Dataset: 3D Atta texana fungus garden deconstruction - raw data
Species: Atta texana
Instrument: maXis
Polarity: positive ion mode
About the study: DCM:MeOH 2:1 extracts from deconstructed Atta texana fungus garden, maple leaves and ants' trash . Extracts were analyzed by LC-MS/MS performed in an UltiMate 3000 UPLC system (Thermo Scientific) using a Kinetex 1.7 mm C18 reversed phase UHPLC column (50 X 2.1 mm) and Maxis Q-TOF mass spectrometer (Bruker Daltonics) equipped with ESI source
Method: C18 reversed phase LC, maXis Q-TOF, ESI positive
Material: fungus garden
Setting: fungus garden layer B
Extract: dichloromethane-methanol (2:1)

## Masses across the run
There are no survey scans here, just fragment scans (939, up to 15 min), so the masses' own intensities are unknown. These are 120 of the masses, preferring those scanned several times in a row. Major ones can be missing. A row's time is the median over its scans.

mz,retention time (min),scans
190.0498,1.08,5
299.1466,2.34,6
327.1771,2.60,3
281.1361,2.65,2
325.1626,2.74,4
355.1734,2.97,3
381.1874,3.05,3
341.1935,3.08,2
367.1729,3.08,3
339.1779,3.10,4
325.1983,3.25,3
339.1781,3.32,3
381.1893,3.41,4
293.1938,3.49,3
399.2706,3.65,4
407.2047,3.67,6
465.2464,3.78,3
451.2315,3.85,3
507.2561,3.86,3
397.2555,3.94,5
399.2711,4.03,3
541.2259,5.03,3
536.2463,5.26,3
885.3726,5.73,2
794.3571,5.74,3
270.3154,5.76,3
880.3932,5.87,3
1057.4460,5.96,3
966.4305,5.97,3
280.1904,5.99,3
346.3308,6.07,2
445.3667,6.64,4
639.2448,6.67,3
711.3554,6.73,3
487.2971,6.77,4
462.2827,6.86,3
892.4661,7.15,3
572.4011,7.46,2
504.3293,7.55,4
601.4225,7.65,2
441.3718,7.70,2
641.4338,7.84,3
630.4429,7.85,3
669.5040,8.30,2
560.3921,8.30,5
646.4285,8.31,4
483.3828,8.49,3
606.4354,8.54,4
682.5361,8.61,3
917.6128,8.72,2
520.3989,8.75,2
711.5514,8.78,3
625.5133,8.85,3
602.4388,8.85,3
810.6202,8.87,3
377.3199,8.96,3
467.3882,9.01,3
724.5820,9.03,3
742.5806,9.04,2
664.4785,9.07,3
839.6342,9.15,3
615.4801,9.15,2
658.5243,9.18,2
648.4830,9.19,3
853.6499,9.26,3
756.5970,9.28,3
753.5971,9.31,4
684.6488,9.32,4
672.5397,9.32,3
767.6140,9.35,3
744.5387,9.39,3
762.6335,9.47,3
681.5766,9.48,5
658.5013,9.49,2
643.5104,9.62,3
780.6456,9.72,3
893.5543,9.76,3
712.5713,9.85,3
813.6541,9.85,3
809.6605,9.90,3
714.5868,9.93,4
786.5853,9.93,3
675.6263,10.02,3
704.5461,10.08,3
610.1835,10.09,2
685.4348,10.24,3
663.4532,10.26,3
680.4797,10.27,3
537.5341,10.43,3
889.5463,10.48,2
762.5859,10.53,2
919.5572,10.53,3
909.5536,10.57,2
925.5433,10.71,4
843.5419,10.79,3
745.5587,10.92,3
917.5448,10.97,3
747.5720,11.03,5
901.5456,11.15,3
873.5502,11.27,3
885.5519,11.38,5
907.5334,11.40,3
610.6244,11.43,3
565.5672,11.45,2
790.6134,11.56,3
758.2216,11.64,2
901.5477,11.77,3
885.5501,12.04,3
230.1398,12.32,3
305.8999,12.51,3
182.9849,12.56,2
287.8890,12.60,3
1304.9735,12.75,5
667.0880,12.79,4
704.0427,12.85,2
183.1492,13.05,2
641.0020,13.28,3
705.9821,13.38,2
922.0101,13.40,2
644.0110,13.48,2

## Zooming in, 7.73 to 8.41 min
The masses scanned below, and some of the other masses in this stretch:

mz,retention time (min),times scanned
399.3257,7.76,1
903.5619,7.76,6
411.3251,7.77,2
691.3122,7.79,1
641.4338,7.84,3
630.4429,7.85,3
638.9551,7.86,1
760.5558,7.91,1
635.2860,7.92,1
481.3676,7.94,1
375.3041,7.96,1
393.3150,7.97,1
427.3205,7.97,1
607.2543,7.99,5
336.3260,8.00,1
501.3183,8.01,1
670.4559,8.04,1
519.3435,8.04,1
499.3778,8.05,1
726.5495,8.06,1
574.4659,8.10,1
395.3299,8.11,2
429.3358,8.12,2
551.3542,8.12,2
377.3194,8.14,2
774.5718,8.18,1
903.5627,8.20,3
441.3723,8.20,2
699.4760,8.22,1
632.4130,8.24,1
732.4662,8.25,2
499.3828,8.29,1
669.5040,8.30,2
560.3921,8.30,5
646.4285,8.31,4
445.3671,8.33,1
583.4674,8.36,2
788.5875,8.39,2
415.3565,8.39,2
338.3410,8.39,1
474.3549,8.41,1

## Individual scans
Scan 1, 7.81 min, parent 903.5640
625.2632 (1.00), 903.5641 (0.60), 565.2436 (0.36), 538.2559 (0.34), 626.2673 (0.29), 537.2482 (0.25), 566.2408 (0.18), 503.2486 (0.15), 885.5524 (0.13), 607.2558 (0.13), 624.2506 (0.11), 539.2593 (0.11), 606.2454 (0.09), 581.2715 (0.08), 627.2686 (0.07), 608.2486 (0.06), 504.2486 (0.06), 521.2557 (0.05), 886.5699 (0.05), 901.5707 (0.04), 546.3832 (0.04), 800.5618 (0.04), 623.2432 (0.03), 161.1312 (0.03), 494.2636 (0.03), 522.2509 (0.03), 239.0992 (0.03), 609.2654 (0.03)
Best ion formula, uncertain: C55H75N4O7+. This scan alone may not settle the call. Estimated probability 0.79.
Chance of each structure for C55H74N4O7 [M+H]+:
- C=Cc1c(C)c2cc3nc(c4c5nc(cc6[nH]c(cc1[nH]2)c(C)c6CC)C(C)=C5C(=O)OC4(O)C(=O)OC)C(CCC(=O)OCC=C(C)CCCC(C)CCCC(C)CCCC(C)C)C3C 10%
- C=Cc1c(C)c2cc3nc(c4c5nc(cc6[nH]c(cc1[nH]2)c(C)c6CC)C(C)=C5C1(O)OOC41C(=O)OC)C(CCC(=O)OCC=C(C)CCCC(C)CCCC(C)CCCC(C)C)C3C 5%
- not listed 85%
Peaks:
- 903.5641 = precursor
- 885.5524 = C55H73N4O6+
- 625.2632 = C35H37N4O7+
- 607.2558 = C35H35N4O6+
- 606.2454 = C37H36NO7+
- 566.2408 = C34H34N2O6+•
- 565.2436 = C33H33N4O5+
- 537.2482 = C32H33N4O4+
- 521.2557 = C32H33N4O3+
- 504.2486 = C29H34N3O5+
- 503.2486 = C25H35N4O7+

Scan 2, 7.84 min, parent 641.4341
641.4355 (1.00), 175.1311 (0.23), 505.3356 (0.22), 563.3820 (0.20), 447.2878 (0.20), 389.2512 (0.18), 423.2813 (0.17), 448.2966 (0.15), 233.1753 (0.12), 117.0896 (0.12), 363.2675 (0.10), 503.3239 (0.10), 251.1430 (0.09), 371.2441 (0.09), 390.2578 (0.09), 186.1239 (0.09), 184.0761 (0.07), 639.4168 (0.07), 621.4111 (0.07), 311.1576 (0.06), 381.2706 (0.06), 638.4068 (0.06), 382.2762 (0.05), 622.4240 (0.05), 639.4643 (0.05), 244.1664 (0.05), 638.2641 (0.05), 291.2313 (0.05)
No confident match or formula.

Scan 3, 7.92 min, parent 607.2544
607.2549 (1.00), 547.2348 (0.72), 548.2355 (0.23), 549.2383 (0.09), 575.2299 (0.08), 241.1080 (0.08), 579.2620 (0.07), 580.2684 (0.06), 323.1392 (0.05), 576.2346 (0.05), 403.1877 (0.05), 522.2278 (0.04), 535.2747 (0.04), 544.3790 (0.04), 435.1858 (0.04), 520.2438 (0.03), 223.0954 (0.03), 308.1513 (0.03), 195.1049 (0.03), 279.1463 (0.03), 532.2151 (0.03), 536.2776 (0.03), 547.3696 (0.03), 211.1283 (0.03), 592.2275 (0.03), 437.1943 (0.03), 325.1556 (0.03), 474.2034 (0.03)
Best ion formula, uncertain: C35H35N4O6+. Estimated probability 0.59.
Peaks:
- 607.2549 = precursor
- 579.2620 = C34H35N4O5+
- 575.2299 = C34H31N4O5+
- 547.2348 = C33H31N4O4+
- 522.2278 = C33H32NO5+
- 435.1858 = C32H23N2+
- 403.1877 = C21H27N2O6+
- 323.1392 = C19H19N2O3+
- 223.0954 = C12H15O4+

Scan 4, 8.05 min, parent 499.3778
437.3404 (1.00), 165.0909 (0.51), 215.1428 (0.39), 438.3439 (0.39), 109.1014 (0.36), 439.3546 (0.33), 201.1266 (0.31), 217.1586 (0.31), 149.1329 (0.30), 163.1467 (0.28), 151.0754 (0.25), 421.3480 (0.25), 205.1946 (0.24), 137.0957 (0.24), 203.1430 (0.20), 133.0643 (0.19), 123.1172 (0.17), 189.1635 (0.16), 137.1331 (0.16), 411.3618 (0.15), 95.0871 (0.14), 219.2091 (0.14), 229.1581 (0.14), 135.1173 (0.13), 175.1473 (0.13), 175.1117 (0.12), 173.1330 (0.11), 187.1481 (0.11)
Ion formula C32H51O4+; adduct and structure open. Estimated probability 1.00.
Peaks:
- 439.3546 = C30H47O2+
- 437.3404 = C30H45O2+
- 421.3480 = C30H45O+
- 411.3618 = C29H47O+
- 229.1581 = C16H21O+
- 217.1586 = C15H21O+
- 215.1428 = C15H19O+
- 205.1946 = C15H25+
- 203.1430 = C14H19O+
- 201.1266 = C14H17O+
- 189.1635 = C14H21+
- 187.1481 = C14H19+
- 175.1473 = C13H19+
- 175.1117 = C12H15O+
- 173.1330 = C13H17+
- 165.0909 = C10H13O2+
- 151.0754 = C9H11O2+
- 149.1329 = C11H17+
- 137.1331 = C10H17+
- 137.0957 = C9H13O+
- 135.1173 = C10H15+
- 133.0643 = C9H9O+
- 123.1172 = C9H15+
- 109.1014 = C8H13+

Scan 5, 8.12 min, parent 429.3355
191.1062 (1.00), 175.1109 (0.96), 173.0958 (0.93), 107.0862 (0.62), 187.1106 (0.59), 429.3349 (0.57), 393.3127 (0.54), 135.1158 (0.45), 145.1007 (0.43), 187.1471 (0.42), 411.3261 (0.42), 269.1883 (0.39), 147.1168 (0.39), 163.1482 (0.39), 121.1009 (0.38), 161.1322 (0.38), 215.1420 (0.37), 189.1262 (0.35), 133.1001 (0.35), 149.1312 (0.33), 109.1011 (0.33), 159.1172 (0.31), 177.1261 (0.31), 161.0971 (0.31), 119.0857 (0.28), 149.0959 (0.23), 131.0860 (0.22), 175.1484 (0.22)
Likely formula C28H44O3 ([M+H]+, ion C28H45O3+). Estimated probability 0.77.
Chance of each structure for C28H44O3 [M+H]+:
- Ergosterol peroxide, CC(C)C(C)C=CC(C)C1CCC2C1(C)CCC1C23C=CC2(CC(O)CCC12C)OO3 30%
- CC(C)CC=CC(C)C1CCC2C1(C)CCC1C23C=CC2(CC(C)(O)CCC12C)OO3 9%
- CC(C)C(C)C=CC(C)C1CCC2(C)C1CCC1C3(C)CCC(O)CC34C=CC12OO4 4%
- not listed 57%
Peaks:
- 429.3349 = precursor
- 411.3261 = C28H43O2+
- 215.1420 = C15H19O+
- 191.1062 = C12H15O2+
- 189.1262 = C13H17O+
- 187.1471 = C14H19+
- 187.1106 = C13H15O+
- 175.1484 = C13H19+
- 175.1109 = C12H15O+
- 173.0958 = C12H13O+
- 163.1482 = C12H19+
- 161.1322 = C12H17+
- 159.1172 = C12H15+
- 149.0959 = C10H13O+
- 147.1168 = C11H15+
- 145.1007 = C11H13+
- 135.1158 = C10H15+
- 133.1001 = C10H13+
- 131.0860 = C10H11+
- 121.1009 = C9H13+
- 119.0857 = C9H11+
- 109.1011 = C8H13+
- 107.0862 = C8H11+

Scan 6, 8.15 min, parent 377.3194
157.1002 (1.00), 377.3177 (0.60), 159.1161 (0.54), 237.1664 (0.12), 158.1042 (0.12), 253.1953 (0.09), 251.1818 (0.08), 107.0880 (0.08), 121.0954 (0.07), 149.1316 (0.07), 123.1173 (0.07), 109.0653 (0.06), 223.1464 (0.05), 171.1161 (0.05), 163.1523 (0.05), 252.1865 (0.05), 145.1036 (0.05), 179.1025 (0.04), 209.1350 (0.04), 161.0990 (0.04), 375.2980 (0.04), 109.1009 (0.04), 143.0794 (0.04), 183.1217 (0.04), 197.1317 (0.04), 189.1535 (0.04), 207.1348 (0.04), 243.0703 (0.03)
Ion formula C28H41+; adduct and structure open. This scan alone may not settle the call. Estimated probability 0.90.
Peaks:
- 377.3177 = precursor
- 253.1953 = C19H25+
- 171.1161 = C13H15+
- 159.1161 = C12H15+
- 157.1002 = C12H13+
- 149.1316 = C11H17+
- 123.1173 = C9H15+
- 109.1009 = C8H13+

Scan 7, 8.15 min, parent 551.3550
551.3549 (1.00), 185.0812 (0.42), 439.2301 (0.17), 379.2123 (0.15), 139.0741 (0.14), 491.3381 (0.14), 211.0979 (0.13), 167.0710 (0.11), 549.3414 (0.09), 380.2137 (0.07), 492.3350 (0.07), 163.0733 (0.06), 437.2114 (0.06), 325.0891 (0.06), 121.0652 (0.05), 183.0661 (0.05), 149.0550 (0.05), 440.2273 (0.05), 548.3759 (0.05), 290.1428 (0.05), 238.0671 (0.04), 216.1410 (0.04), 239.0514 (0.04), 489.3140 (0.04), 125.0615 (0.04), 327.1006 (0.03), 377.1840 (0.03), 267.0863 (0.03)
Likely formula C29H52O8 ([M+Na]+, ion C29H52NaO8+). Estimated probability 0.79.
Peaks:
- 551.3549 = precursor
- 491.3381 = C29H47O6+
- 439.2301 = C21H36NaO8+
- 325.0891 = C13H18NaO8+
- 267.0863 = C13H15O6+
- 239.0514 = C9H12NaO6+
- 185.0812 = C9H13O4+
- 167.0710 = C9H11O3+
- 163.0733 = C8H12NaO2+
- 121.0652 = C8H9O+

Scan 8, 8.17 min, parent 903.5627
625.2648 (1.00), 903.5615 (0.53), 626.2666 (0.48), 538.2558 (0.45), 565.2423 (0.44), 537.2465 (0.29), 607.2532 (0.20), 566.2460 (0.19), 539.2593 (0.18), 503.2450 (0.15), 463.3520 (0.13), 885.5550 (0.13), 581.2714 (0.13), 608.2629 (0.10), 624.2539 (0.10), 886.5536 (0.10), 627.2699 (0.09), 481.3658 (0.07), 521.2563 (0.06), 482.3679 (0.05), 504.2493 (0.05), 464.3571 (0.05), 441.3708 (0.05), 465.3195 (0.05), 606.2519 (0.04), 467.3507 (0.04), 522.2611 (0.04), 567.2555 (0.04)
Likely formula C55H74N4O7 ([M+H]+, ion C55H75N4O7+). This scan alone may not settle the call. Estimated probability 0.74.
Peaks:
- 903.5615 = precursor
- 885.5550 = C55H73N4O6+
- 625.2648 = C35H37N4O7+
- 608.2629 = C37H38NO7+
- 607.2532 = C35H35N4O6+
- 565.2423 = C33H33N4O5+
- 521.2563 = C32H33N4O3+
- 467.3507 = C31H47O3+
- 465.3195 = C27H45O6+
- 463.3520 = C27H47N2O4+

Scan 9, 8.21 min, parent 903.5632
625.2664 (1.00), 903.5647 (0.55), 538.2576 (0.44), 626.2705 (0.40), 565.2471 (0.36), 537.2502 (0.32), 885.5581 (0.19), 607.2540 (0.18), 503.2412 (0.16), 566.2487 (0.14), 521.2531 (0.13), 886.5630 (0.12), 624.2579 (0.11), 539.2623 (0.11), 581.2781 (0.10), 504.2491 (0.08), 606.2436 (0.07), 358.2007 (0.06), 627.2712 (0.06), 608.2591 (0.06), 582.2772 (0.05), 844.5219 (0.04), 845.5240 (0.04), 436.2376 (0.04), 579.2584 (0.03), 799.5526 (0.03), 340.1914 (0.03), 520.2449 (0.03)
Likely formula C55H74N4O7 ([M+H]+, ion C55H75N4O7+). This scan alone may not settle the call. Estimated probability 0.74.
Peaks:
- 903.5647 = precursor
- 886.5630 = C55H74N4O6+•
- 625.2664 = C35H37N4O7+
- 624.2579 = C35H36N4O7+•
- 607.2540 = C35H35N4O6+
- 581.2781 = C34H37N4O5+
- 565.2471 = C35H35NO6+•
- 538.2576 = C34H36NO5+
- 537.2502 = C32H33N4O4+
- 504.2491 = C29H34N3O5+
- 358.2007 = C21H28NO4+

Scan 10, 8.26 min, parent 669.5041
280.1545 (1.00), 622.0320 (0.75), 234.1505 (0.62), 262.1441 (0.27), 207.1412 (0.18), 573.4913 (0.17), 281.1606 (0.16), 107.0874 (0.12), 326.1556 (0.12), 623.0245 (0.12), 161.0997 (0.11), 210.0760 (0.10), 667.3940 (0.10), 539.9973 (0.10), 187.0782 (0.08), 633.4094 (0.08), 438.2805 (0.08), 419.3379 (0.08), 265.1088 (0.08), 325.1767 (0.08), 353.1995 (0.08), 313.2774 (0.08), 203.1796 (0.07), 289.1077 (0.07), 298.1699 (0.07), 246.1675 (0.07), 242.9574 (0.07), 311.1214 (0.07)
No annotation.

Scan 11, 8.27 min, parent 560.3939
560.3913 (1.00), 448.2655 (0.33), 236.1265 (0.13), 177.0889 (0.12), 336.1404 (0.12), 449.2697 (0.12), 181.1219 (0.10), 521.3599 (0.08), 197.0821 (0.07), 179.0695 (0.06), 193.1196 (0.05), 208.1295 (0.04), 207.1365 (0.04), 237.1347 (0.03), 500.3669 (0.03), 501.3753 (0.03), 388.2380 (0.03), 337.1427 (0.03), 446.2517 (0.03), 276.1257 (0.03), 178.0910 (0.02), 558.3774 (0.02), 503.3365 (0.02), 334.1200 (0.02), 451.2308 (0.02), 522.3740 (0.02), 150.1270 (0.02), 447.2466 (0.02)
Best ion formula, uncertain: C31H55NNaO6+. This scan alone may not settle the call. Estimated probability 0.73.
Peaks:
- 560.3913 = precursor
- 522.3740 = C28H53NNaO6+
- 448.2655 = C23H39NNaO6+
- 446.2517 = C23H37NNaO6+
- 336.1404 = C15H23NNaO6+
- 237.1347 = C13H19NO3+•
- 236.1265 = C11H19NNaO3+
- 208.1295 = C10H19NNaO2+
- 193.1196 = C10H18NaO2+
- 181.1219 = C11H17O2+
- 179.0695 = C10H11O3+
- 177.0889 = C9H14NaO2+
- 150.1270 = C10H16N+

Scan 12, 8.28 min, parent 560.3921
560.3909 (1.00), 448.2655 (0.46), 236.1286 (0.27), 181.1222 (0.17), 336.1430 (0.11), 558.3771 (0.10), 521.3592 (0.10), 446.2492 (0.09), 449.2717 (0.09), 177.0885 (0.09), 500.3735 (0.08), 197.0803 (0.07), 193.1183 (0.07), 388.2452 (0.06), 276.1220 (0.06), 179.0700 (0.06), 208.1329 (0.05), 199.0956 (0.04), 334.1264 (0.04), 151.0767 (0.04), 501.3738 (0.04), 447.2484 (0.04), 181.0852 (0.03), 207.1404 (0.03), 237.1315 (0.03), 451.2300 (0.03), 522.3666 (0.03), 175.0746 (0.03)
Likely formula C31H55NO6 ([M+Na]+, ion C31H55NNaO6+). This scan alone may not settle the call. Estimated probability 0.76.
Peaks:
- 560.3909 = precursor
- 500.3735 = C31H50NO4+
- 448.2655 = C23H39NNaO6+
- 446.2492 = C23H37NNaO6+
- 388.2452 = C21H35NNaO4+
- 336.1430 = C15H23NNaO6+
- 334.1264 = C15H21NNaO6+
- 276.1220 = C15H18NO4+
- 236.1286 = C13H18NO3+
- 208.1329 = C12H18NO2+
- 199.0956 = C10H15O4+
- 197.0803 = C10H13O4+
- 181.1222 = C11H17O2+
- 181.0852 = C10H13O3+
- 179.0700 = C10H11O3+
- 177.0885 = C9H14NaO2+
- 175.0746 = C11H11O2+

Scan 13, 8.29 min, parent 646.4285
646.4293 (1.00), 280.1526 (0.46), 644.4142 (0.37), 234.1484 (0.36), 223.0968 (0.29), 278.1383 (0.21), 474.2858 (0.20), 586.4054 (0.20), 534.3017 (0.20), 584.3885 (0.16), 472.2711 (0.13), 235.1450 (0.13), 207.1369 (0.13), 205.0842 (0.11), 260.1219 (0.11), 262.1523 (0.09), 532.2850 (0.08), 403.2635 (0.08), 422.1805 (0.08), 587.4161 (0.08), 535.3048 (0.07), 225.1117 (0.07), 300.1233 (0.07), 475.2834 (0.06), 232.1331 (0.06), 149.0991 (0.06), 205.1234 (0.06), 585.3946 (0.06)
Best ion formula, uncertain: C35H61NNaO8+. This scan alone may not settle the call. Estimated probability 0.75.
Peaks:
- 646.4293 = precursor
- 586.4054 = C33H57NNaO6+
- 584.3885 = C33H55NNaO6+
- 534.3017 = C27H45NNaO8+
- 532.2850 = C27H43NNaO8+
- 300.1233 = C17H18NO4+
- 278.1383 = C15H20NO4+
- 234.1484 = C14H20NO2+
- 232.1331 = C14H18NO2+
- 225.1117 = C12H17O4+
- 223.0968 = C12H15O4+
- 207.1369 = C13H19O2+
- 205.0842 = C10H14NaO3+

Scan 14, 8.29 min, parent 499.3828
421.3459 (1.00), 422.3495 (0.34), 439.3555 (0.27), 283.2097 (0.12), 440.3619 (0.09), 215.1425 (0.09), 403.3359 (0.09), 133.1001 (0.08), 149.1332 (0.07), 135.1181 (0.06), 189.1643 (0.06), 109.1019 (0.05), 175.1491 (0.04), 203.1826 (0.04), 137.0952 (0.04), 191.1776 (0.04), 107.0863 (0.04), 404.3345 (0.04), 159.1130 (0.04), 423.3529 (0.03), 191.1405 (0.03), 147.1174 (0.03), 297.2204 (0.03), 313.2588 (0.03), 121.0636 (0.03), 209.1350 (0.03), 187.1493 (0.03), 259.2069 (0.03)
By mass alone: 149.1332 C11H17+, 109.1019 C8H13+.

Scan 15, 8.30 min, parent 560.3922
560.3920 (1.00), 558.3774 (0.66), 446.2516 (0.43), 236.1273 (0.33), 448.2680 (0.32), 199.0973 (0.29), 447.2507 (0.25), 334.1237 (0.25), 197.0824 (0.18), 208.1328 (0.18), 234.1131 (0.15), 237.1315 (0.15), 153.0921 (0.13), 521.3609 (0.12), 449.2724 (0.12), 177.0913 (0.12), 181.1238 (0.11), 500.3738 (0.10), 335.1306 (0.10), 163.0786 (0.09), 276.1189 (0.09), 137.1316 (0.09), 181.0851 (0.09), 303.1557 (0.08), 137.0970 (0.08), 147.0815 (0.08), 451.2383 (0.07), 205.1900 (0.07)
Likely formula C31H55NO6 ([M+Na]+, ion C31H55NNaO6+). This scan alone may not settle the call. Estimated probability 0.78.
Peaks:
- 560.3920 = precursor
- 500.3738 = C31H50NO4+
- 448.2680 = C23H39NNaO6+
- 446.2516 = C23H37NNaO6+
- 303.1557 = C16H24NaO4+
- 276.1189 = C13H19NNaO4+
- 236.1273 = C13H18NO3+
- 234.1131 = C13H16NO3+
- 208.1328 = C12H18NO2+
- 199.0973 = C10H15O4+
- 197.0824 = C13H11NO+•
- 181.0851 = C10H13O3+
- 177.0913 = C11H13O2+
- 137.1316 = C10H17+
- 137.0970 = C9H13O+

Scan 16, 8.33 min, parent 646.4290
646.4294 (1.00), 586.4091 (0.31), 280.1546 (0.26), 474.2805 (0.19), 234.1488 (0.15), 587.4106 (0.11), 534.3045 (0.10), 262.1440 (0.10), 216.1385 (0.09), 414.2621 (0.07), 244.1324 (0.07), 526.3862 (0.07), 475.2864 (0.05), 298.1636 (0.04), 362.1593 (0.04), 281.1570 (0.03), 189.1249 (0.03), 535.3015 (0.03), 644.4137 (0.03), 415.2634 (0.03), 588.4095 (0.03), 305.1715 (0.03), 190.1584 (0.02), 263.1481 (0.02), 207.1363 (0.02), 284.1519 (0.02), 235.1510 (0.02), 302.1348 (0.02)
Best ion formula, uncertain: C35H61NNaO8+. Estimated probability 0.69.
Peaks:
- 646.4294 = precursor
- 534.3045 = C27H45NNaO8+
- 474.2805 = C25H41NNaO6+
- 414.2621 = C23H37NNaO4+
- 305.1715 = C16H26NaO4+
- 302.1348 = C15H21NNaO4+
- 280.1546 = C15H22NO4+
- 262.1440 = C15H20NO3+
- 244.1324 = C15H18NO2+
- 234.1488 = C14H20NO2+
- 216.1385 = C14H18NO+
- 207.1363 = C11H20NaO2+
- 190.1584 = C13H20N+
- 189.1249 = C11H18NaO+

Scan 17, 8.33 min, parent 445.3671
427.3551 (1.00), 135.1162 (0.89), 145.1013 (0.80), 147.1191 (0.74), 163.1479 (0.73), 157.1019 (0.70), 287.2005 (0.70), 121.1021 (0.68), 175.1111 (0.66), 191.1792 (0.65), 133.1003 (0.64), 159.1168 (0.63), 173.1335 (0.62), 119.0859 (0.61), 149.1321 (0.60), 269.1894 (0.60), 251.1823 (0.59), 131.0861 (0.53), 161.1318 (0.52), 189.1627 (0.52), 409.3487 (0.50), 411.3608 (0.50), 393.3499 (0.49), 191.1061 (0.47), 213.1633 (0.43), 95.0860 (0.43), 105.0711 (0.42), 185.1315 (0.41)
Ion formula C29H49O3+; adduct and structure open. Estimated probability 0.93.
Peaks:
- 427.3551 = C29H47O2+
- 287.2005 = C19H27O2+
- 213.1633 = C16H21+
- 191.1792 = C14H23+
- 191.1061 = C12H15O2+
- 189.1627 = C14H21+
- 185.1315 = C14H17+
- 175.1111 = C12H15O+
- 163.1479 = C12H19+
- 161.1318 = C12H17+
- 159.1168 = C12H15+
- 157.1019 = C12H13+
- 149.1321 = C11H17+
- 145.1013 = C11H13+
- 135.1162 = C10H15+
- 133.1003 = C10H13+
- 131.0861 = C10H11+
- 121.1021 = C9H13+
- 119.0859 = C9H11+
- 95.0860 = C7H11+

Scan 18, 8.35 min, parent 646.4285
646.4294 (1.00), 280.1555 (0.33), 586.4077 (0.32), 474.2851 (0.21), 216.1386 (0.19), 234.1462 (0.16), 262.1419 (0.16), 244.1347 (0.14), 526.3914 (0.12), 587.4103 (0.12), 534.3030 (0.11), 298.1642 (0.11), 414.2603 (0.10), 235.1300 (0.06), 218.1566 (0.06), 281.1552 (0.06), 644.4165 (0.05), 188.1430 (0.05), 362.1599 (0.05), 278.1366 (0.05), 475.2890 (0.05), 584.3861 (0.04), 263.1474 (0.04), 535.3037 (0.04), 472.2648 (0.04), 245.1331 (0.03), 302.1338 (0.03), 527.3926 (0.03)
Best ion formula, uncertain: C35H61NNaO8+. Estimated probability 0.69.
Peaks:
- 646.4294 = precursor
- 586.4077 = C33H57NNaO6+
- 534.3030 = C27H45NNaO8+
- 526.3914 = C33H52NO4+
- 472.2648 = C25H39NNaO6+
- 414.2603 = C23H37NNaO4+
- 298.1642 = C15H24NO5+
- 280.1555 = C15H22NO4+
- 278.1366 = C13H21NNaO4+
- 262.1419 = C13H21NNaO3+
- 245.1331 = C19H17+
- 235.1300 = C12H20NaO3+
- 234.1462 = C12H21NNaO2+
- 216.1386 = C14H18NO+
- 188.1430 = C13H18N+

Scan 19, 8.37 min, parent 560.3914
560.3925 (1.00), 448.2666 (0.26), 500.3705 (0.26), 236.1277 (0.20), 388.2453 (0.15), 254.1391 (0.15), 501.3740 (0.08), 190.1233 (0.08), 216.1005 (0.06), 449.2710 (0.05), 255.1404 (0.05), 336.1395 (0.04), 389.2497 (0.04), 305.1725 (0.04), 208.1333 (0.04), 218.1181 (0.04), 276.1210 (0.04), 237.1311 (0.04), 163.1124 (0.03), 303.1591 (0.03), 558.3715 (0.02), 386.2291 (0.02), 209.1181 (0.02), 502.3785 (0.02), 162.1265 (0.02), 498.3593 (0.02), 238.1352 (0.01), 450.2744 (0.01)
Likely formula C31H55NO6 ([M+Na]+, ion C31H55NNaO6+). Estimated probability 0.83.
Peaks:
- 560.3925 = precursor
- 500.3705 = C29H51NNaO4+
- 448.2666 = C23H39NNaO6+
- 388.2453 = C21H35NNaO4+
- 386.2291 = C21H33NNaO4+
- 305.1725 = C16H26NaO4+
- 303.1591 = C18H23O4+
- 276.1210 = C13H19NNaO4+
- 254.1391 = C13H20NO4+
- 236.1277 = C13H18NO3+
- 218.1181 = C13H16NO2+
- 209.1181 = C12H17O3+
- 208.1333 = C12H18NO2+
- 190.1233 = C12H16NO+
- 163.1124 = C11H15O+

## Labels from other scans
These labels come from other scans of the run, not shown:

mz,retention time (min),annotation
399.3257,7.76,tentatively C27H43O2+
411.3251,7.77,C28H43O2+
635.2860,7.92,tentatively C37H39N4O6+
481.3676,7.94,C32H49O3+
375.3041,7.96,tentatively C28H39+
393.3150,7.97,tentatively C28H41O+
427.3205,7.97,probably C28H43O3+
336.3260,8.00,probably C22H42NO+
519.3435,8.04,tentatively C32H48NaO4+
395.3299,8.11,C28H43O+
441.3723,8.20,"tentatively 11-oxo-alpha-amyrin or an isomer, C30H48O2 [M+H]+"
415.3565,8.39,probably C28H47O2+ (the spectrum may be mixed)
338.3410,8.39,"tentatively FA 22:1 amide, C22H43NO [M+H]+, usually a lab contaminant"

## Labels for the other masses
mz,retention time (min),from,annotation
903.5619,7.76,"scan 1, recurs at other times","tentatively C55H75N4O7+ (perhaps background, or a peak's tail)"
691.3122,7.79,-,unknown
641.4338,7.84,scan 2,unknown
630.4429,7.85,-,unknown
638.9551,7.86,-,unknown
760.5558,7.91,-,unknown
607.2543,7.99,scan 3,tentatively C35H35N4O6+
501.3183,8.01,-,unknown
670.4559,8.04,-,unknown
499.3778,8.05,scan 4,C32H51O4+
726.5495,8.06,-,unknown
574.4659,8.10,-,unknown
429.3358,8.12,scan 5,probably C28H44O3 [M+H]+
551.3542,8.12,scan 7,probably C29H52O8 [M+Na]+
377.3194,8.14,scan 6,probably C28H41+
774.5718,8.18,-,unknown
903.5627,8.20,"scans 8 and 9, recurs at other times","probably C55H74N4O7 [M+H]+ (perhaps background, or a peak's tail)"
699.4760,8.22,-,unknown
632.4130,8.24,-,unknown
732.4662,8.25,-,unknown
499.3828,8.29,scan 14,unknown
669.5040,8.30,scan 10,unknown
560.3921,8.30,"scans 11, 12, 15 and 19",probably C31H55NO6 [M+Na]+
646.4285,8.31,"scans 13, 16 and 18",tentatively C35H61NNaO8+
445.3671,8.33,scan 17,C29H49O3+
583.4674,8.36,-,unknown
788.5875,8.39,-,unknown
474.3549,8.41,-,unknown